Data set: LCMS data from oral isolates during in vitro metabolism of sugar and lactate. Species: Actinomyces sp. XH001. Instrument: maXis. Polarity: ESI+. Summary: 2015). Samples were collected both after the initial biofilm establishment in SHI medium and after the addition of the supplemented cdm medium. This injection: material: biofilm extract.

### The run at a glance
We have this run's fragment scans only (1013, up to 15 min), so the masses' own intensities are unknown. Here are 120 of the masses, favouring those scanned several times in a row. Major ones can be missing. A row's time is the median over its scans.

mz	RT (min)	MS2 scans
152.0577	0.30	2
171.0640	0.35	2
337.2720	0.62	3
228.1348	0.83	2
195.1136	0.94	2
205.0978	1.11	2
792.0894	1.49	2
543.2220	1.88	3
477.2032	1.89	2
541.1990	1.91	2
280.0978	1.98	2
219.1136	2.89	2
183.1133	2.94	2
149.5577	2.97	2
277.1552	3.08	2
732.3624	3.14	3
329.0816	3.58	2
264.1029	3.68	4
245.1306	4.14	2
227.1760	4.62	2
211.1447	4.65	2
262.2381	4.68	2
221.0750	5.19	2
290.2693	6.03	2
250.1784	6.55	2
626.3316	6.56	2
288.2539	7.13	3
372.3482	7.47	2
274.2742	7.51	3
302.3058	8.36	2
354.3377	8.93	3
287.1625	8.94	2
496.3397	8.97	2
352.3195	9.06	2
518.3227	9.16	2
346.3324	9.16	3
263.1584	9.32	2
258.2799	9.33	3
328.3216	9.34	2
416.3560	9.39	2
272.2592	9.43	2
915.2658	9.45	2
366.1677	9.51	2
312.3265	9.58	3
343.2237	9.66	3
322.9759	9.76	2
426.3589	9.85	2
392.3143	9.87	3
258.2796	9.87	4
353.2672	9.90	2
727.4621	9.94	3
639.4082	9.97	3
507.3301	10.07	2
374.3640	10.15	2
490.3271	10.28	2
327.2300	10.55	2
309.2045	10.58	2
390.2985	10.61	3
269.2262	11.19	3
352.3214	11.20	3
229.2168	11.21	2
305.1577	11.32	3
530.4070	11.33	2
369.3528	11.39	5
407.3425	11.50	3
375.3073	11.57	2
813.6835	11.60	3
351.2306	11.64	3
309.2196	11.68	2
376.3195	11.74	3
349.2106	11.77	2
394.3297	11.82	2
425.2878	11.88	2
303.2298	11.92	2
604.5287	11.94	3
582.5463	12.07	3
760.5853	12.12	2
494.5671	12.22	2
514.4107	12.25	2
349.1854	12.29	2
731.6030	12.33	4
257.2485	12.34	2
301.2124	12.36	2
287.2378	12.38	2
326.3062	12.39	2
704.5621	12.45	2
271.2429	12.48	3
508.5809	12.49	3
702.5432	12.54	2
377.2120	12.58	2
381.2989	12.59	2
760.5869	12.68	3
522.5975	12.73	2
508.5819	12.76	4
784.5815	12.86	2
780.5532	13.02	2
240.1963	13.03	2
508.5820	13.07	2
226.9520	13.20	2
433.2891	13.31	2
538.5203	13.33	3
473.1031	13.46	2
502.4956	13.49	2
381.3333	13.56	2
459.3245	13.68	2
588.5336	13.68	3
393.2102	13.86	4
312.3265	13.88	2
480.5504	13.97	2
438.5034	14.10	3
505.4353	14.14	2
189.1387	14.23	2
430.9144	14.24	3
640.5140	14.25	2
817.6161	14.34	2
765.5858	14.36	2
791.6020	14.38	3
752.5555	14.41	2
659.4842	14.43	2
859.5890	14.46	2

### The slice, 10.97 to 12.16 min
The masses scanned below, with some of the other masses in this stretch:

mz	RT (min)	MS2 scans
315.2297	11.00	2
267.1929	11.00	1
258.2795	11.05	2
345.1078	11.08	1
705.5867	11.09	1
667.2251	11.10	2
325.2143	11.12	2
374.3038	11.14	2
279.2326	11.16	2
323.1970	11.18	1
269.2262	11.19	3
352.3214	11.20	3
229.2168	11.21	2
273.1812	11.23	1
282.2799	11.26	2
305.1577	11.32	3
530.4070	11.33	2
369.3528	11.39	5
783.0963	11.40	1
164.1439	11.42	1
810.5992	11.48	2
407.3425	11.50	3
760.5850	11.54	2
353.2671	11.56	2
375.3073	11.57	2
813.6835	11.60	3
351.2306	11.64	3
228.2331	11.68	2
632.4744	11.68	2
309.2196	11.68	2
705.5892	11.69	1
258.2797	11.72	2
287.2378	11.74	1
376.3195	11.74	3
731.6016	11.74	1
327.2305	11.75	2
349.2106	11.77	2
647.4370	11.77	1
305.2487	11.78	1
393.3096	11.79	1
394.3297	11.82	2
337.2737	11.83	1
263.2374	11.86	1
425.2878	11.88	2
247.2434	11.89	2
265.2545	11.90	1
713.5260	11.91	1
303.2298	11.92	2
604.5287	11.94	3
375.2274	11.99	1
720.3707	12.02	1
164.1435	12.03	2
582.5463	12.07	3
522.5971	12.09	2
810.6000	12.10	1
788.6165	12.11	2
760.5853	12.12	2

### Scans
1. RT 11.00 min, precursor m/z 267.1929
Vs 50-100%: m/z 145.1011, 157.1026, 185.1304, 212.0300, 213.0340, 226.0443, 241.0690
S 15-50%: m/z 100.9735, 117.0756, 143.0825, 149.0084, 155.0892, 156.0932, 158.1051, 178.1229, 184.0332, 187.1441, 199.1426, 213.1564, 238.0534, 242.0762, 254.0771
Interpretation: Unknown.

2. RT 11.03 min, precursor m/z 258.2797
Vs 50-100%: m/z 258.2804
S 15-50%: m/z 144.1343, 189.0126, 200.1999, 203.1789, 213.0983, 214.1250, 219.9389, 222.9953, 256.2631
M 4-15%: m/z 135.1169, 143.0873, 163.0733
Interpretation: Tentative composition C16H36NO+. A better scan would help confirm this.

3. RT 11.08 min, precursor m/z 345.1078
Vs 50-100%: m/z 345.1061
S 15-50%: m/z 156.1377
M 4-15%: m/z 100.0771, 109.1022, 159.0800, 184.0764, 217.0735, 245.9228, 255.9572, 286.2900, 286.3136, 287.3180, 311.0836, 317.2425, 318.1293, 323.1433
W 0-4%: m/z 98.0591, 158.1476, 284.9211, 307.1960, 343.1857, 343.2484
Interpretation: Fragments with one fitting formula: 109.1022 C8H13+, 100.0771 C5H10NO+.

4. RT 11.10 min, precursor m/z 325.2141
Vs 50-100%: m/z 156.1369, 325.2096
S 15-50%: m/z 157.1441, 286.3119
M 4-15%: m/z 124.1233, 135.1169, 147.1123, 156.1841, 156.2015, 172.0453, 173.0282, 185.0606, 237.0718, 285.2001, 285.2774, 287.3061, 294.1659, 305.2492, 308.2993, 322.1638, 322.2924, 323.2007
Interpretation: Ion formula C20H30NaO2+; adduct and structure open. Another ion of the same compound would help confirm this. Much of the strong signal is not assigned to this ion.

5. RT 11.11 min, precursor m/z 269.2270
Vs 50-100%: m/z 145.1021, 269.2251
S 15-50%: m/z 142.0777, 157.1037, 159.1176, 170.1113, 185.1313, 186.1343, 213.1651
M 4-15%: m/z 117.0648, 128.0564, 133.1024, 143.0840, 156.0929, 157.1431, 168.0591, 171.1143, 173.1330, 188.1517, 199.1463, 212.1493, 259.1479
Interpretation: Ion formula C20H29+; adduct and structure open.

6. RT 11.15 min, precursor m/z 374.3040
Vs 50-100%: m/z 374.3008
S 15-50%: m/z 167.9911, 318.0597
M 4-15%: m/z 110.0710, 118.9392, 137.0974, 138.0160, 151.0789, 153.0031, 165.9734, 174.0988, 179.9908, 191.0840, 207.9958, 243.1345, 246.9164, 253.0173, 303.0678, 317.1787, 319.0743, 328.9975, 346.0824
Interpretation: Tentative composition C22H41NNaO2+. Another ion of the same compound would help confirm this.

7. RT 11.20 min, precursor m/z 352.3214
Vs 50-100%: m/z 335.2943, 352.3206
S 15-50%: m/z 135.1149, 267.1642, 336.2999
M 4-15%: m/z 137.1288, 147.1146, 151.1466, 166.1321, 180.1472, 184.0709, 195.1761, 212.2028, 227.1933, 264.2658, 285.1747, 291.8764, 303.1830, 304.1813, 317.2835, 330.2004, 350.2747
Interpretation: Tentative composition C22H42NO2+. Confidence 0.63.
Fragment ions: 135.1149: C10H15+ | 151.1466: C11H19+ | 195.1761: C13H23O+ | 212.2028: C13H26NO+ | 264.2658: C18H34N+ loss of C4H8O2 | 317.2835: C22H37O+ loss of H2O + NH3 | 335.2943: C22H39O2+ loss of NH3 | 352.3206: precursor

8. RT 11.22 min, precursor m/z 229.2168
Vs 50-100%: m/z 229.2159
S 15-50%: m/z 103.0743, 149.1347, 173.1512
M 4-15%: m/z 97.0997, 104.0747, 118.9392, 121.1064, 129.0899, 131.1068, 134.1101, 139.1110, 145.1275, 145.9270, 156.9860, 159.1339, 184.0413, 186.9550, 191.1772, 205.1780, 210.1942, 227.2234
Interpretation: Tentative composition C14H29O2+. Much of the strong signal is not assigned to this ion.

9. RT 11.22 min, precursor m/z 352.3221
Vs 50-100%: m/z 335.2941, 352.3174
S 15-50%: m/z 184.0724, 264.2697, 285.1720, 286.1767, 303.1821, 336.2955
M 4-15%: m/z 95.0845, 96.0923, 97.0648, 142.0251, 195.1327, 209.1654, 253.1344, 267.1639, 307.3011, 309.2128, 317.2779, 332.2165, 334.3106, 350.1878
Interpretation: Tentative composition C22H42NO2+.

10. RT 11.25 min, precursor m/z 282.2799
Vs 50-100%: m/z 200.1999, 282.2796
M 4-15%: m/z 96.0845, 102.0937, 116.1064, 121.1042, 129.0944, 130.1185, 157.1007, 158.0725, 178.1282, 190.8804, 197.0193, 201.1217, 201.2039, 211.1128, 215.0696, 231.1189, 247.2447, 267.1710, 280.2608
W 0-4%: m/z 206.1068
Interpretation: Ion C18H36NO+, likely [M+H]+ of C18H35NO; structure open. Confidence 0.81.
Fragment ions: 116.1064: C6H14NO+ | 200.1999: C12H26NO+ loss of C6H10 | 282.2796: precursor

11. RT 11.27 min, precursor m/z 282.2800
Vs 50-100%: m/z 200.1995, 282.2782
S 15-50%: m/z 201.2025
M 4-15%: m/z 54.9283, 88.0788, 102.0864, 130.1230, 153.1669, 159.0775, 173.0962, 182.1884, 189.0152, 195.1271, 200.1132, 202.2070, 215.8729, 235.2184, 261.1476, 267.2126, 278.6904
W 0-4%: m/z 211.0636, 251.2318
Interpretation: Ion formula C18H36NO+; adduct and structure open. Confidence 0.98.
Fragment ions: 130.1230: C7H16NO+ | 182.1884: C12H24N+ | 200.1995: C12H26NO+ loss of C6H10 | 282.2782: precursor

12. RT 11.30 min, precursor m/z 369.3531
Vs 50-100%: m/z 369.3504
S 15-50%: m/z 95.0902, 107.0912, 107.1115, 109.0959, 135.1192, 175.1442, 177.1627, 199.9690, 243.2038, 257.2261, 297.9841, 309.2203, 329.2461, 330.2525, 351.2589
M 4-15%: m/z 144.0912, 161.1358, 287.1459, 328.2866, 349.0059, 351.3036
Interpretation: Ion formula C27H45+; adduct and structure open. A better scan would help confirm this. Much of the strong signal is not assigned to this ion.

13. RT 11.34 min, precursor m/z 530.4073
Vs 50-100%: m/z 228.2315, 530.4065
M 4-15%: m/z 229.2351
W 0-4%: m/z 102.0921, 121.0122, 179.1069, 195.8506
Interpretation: Tentative composition C29H56NO7+. Confidence 0.60.
Fragment ions: 228.2315: C14H30NO+ | 530.4065: precursor

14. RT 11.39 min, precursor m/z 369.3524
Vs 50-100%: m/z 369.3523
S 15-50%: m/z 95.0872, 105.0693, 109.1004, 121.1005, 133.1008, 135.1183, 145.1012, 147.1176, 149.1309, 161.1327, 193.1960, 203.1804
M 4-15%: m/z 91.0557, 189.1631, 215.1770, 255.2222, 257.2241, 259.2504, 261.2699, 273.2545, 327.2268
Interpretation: Ion formula C27H45+; adduct and structure open. Confidence 0.97. Likely class: Steroids and steroid derivatives.
Possible structures (probability): 5beta-cholestane-3alpha,7alpha-diol, CC(C)CCCC(C)C1CCC2C3C(O)CC4CC(O)CCC4(C)C3CCC12C as [M+H-2H2O]+, p=0.04 | Cholesterol, CC(C)CCCC(C)C1CCC2C3CC=C4CC(O)CCC4(C)C3CCC12C as [M+H-H2O]+, p=0.03 | 5-beta-cholestan-3-beta,6-beta-diol, CC(C)CCCC(C)C1CCC2C3CC(O)C4CC(O)CCC4(C)C3CCC12C as [M+H-2H2O]+, p=0.03 | other, p=0.90
Fragment ions: 91.0557: C7H7+ | 95.0872: C7H11+ | 105.0693: C8H9+ | 109.1004: C8H13+ | 121.1005: C9H13+ | 133.1008: C10H13+ | 135.1183: C10H15+ | 145.1012: C11H13+ | 147.1176: C11H15+ | 149.1309: C11H17+ | 161.1327: C12H17+ | 189.1631: C14H21+ | 193.1960: C14H25+ | 203.1804: C15H23+ | 215.1770: C16H23+ | 257.2241: C19H29+ | 273.2545: C20H33+ loss of C7H12 | 369.3523: precursor

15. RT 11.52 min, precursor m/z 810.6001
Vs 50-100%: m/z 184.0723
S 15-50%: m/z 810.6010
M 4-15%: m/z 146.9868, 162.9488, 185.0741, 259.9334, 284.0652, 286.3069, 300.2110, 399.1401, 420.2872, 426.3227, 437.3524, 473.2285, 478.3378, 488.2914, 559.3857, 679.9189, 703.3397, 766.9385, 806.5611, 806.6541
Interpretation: Probably PC 38:4, C46H84NO8P, as [M+H]+. Confidence 0.75.
Fragment ions: 184.0723: C5H15NO4P+ | 286.3069: C18H40NO+ | 473.2285: C23H38O8P+ | 810.6010: precursor

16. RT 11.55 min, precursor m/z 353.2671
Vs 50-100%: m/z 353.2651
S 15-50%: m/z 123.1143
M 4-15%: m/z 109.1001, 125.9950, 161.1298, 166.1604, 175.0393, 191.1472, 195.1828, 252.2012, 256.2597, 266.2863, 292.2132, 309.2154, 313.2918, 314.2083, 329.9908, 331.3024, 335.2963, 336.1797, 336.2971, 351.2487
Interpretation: Tentative composition C21H37O4+. This spectrum alone may not be enough to confirm it.

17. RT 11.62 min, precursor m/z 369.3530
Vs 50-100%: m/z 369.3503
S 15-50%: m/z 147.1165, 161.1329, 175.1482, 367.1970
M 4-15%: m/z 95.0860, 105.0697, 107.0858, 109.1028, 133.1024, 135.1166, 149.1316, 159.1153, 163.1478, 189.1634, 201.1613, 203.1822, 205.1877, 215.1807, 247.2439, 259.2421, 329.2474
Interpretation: Ion formula C27H45+; adduct and structure open. Confidence 1.00. Likely class: Steroids and steroid derivatives.
Possible structures (probability): 5-beta-cholestan-3-beta,6-beta-diol, CC(C)CCCC(C)C1CCC2C3CC(O)C4CC(O)CCC4(C)C3CCC12C as [M+H-2H2O]+, p=0.07 | 5beta-cholestane-3alpha,7alpha-diol, CC(C)CCCC(C)C1CCC2C3C(O)CC4CC(O)CCC4(C)C3CCC12C as [M+H-2H2O]+, p=0.04 | CC(C)CCCCCC1CCC2C3CC=C4CC(O)CCC4(C)C3CCC12C as [M+H-H2O]+, p=0.03 | CCCCCCC(C)C1CCC2C3CC=C4CC(O)CCC4(C)C3CCC12C as [M+H-H2O]+, p=0.03 | other, p=0.83
Fragment ions: 95.0860: C7H11+ | 105.0697: C8H9+ | 107.0858: C8H11+ | 109.1028: C8H13+ | 133.1024: C10H13+ | 135.1166: C10H15+ | 147.1165: C11H15+ | 149.1316: C11H17+ | 159.1153: C12H15+ | 161.1329: C12H17+ | 163.1478: C12H19+ | 175.1482: C13H19+ | 189.1634: C14H21+ | 201.1613: C15H21+ | 215.1807: C16H23+ | 247.2439: C18H31+ | 259.2421: C19H31+ | 369.3503: precursor

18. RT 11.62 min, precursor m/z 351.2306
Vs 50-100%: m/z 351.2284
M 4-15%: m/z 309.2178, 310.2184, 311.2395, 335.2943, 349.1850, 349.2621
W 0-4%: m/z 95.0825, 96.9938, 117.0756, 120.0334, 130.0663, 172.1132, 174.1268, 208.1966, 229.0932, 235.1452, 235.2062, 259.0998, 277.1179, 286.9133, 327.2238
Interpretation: Tentative composition C22H32NaO2+. Another ion of the same compound would help confirm this.

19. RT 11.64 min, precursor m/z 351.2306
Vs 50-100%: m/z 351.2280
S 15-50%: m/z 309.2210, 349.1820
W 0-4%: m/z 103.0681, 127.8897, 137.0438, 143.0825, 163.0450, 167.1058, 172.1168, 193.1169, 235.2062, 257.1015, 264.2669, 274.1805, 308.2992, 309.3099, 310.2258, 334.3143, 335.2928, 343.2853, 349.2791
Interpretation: Ion formula C22H32NaO2+; adduct and structure open. Another ion of the same compound would help confirm this. Confidence 0.98.
Fragment ions: 235.2062: C16H27O+ | 351.2280: precursor

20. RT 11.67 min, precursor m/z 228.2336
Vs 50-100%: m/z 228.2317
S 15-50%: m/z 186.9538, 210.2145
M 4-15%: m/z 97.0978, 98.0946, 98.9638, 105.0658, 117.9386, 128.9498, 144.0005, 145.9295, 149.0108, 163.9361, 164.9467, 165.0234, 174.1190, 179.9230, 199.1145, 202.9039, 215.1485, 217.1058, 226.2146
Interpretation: Tentative composition C14H30NO+. A better scan would help confirm this.

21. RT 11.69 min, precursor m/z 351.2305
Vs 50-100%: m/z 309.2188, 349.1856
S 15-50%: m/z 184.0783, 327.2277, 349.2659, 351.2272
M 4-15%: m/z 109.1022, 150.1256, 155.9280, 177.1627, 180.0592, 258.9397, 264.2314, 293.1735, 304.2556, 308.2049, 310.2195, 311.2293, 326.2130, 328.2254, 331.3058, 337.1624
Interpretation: Ion formula C22H32NaO2+; adduct and structure open. Another ion of the same compound would help confirm this. Much of the strong signal is not assigned to this ion.

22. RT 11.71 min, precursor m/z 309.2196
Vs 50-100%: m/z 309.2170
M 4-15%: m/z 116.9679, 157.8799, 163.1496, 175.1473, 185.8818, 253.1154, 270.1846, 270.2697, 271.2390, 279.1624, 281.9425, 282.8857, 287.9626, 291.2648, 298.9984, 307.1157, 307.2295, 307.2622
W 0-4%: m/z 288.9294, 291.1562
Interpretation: Tentative composition C20H30NaO+. Another ion of the same compound would help confirm this.

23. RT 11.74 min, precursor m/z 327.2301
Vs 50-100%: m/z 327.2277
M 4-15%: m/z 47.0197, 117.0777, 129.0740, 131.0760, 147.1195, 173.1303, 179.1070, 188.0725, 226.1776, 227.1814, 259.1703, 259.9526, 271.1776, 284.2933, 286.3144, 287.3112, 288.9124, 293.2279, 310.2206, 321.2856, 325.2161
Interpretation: Ion formula C20H32NaO2+; adduct and structure open. Another ion of the same compound would help confirm this.

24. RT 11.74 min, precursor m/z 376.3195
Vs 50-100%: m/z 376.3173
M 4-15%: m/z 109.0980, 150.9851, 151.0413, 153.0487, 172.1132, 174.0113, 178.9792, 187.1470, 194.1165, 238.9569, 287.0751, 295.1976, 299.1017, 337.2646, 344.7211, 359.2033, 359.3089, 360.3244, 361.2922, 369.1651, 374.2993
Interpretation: Tentative composition C24H42NO2+. A better scan would help confirm this.

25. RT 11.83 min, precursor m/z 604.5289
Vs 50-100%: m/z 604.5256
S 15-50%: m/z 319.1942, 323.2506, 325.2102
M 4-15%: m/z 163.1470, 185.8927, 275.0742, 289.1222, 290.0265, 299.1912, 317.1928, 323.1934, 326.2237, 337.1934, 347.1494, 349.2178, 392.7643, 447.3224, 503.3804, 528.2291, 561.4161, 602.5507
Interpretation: Ion formula C36H71NNaO4+; adduct and structure open. Another ion of the same compound would help confirm this.

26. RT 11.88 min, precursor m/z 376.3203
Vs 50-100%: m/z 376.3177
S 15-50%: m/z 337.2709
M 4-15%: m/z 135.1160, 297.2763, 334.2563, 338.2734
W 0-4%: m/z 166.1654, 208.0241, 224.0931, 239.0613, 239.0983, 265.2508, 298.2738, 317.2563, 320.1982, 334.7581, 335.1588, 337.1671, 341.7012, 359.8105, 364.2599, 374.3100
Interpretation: Tentative composition C24H42NO2+. A better scan would help confirm this.

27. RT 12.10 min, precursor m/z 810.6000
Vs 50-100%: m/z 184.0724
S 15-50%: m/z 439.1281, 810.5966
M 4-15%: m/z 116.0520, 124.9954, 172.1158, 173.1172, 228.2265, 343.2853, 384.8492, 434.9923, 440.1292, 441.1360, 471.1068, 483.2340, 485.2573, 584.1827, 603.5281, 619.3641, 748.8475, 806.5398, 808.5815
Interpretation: Ion formula C44H86NNaO8P+; adduct and structure open. Confidence 0.97. Likely class: Glycerophospholipids. Another ion of the same compound would help confirm this.
Fragment ions: 173.1172: C9H17O3+ | 343.2853: C20H39O4+ | 485.2573: C23H43NaO7P+ | 810.5966: precursor

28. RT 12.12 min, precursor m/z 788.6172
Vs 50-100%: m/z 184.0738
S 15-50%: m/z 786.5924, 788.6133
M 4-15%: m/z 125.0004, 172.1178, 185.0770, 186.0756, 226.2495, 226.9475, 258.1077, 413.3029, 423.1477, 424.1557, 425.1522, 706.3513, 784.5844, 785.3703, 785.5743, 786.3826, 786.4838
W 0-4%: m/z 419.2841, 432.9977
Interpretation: PC 36:1, C44H86NO8P, [M+H]+; phosphatidylcholine by its class-specific fragments.
Fragment ions: 125.0004: C2H6O4P+ | 258.1077: C8H21NO6P+ | 788.6133: precursor

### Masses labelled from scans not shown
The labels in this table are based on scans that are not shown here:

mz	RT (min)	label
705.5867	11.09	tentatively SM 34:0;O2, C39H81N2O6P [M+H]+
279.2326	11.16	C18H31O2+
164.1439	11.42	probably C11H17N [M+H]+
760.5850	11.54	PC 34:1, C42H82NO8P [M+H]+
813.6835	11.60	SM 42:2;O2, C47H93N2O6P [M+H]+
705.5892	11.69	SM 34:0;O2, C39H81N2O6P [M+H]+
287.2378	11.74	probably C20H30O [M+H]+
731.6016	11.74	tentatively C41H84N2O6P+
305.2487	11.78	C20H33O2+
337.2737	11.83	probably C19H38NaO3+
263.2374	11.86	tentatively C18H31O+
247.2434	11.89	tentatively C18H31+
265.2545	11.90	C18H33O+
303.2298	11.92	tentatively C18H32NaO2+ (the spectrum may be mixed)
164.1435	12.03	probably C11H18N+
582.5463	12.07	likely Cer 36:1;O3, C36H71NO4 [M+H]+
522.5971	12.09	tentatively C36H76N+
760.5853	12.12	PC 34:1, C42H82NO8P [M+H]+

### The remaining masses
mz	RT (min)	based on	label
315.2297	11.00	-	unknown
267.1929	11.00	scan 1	unknown
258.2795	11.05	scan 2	tentatively C16H36NO+
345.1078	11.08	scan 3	unknown
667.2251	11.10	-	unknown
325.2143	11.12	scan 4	probably C20H30NaO2+ (the spectrum may be mixed)
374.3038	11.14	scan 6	tentatively C22H41NNaO2+
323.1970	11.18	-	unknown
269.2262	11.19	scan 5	probably C20H29+
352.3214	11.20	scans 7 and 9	tentatively C22H42NO2+
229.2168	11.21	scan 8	tentatively C14H29O2+ (the spectrum may be mixed)
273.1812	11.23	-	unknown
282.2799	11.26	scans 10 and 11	probably C18H35NO [M+H]+
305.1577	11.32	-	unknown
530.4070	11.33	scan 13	tentatively C29H56NO7+
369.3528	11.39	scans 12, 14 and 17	probably C27H45+ (the spectrum may be mixed)
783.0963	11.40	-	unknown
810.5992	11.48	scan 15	likely PC 38:4, C46H84NO8P [M+H]+
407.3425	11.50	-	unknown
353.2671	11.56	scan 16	tentatively C21H37O4+
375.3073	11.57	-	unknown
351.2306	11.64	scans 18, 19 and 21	tentatively C22H32NaO2+
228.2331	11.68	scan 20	tentatively C14H30NO+
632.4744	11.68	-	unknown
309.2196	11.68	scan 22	tentatively C20H30NaO+
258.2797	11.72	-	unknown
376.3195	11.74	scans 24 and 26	tentatively C24H42NO2+
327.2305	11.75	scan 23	probably C20H32NaO2+
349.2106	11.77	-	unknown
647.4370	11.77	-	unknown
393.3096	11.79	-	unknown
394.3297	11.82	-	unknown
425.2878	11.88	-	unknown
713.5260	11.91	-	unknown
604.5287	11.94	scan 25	probably C36H71NNaO4+
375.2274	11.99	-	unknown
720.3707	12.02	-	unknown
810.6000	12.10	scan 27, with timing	probably [M+Na]+ of the molecule that gives 788.6165 (PC 36:1)
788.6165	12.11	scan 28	PC 36:1, C44H86NO8P [M+H]+

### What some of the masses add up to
- At 12.11 min, 2 masses probably come from one molecule, PC 36:1 (C44H86NO8P): 788.6165 [M+H]+ and 810.6000 [M+Na]+.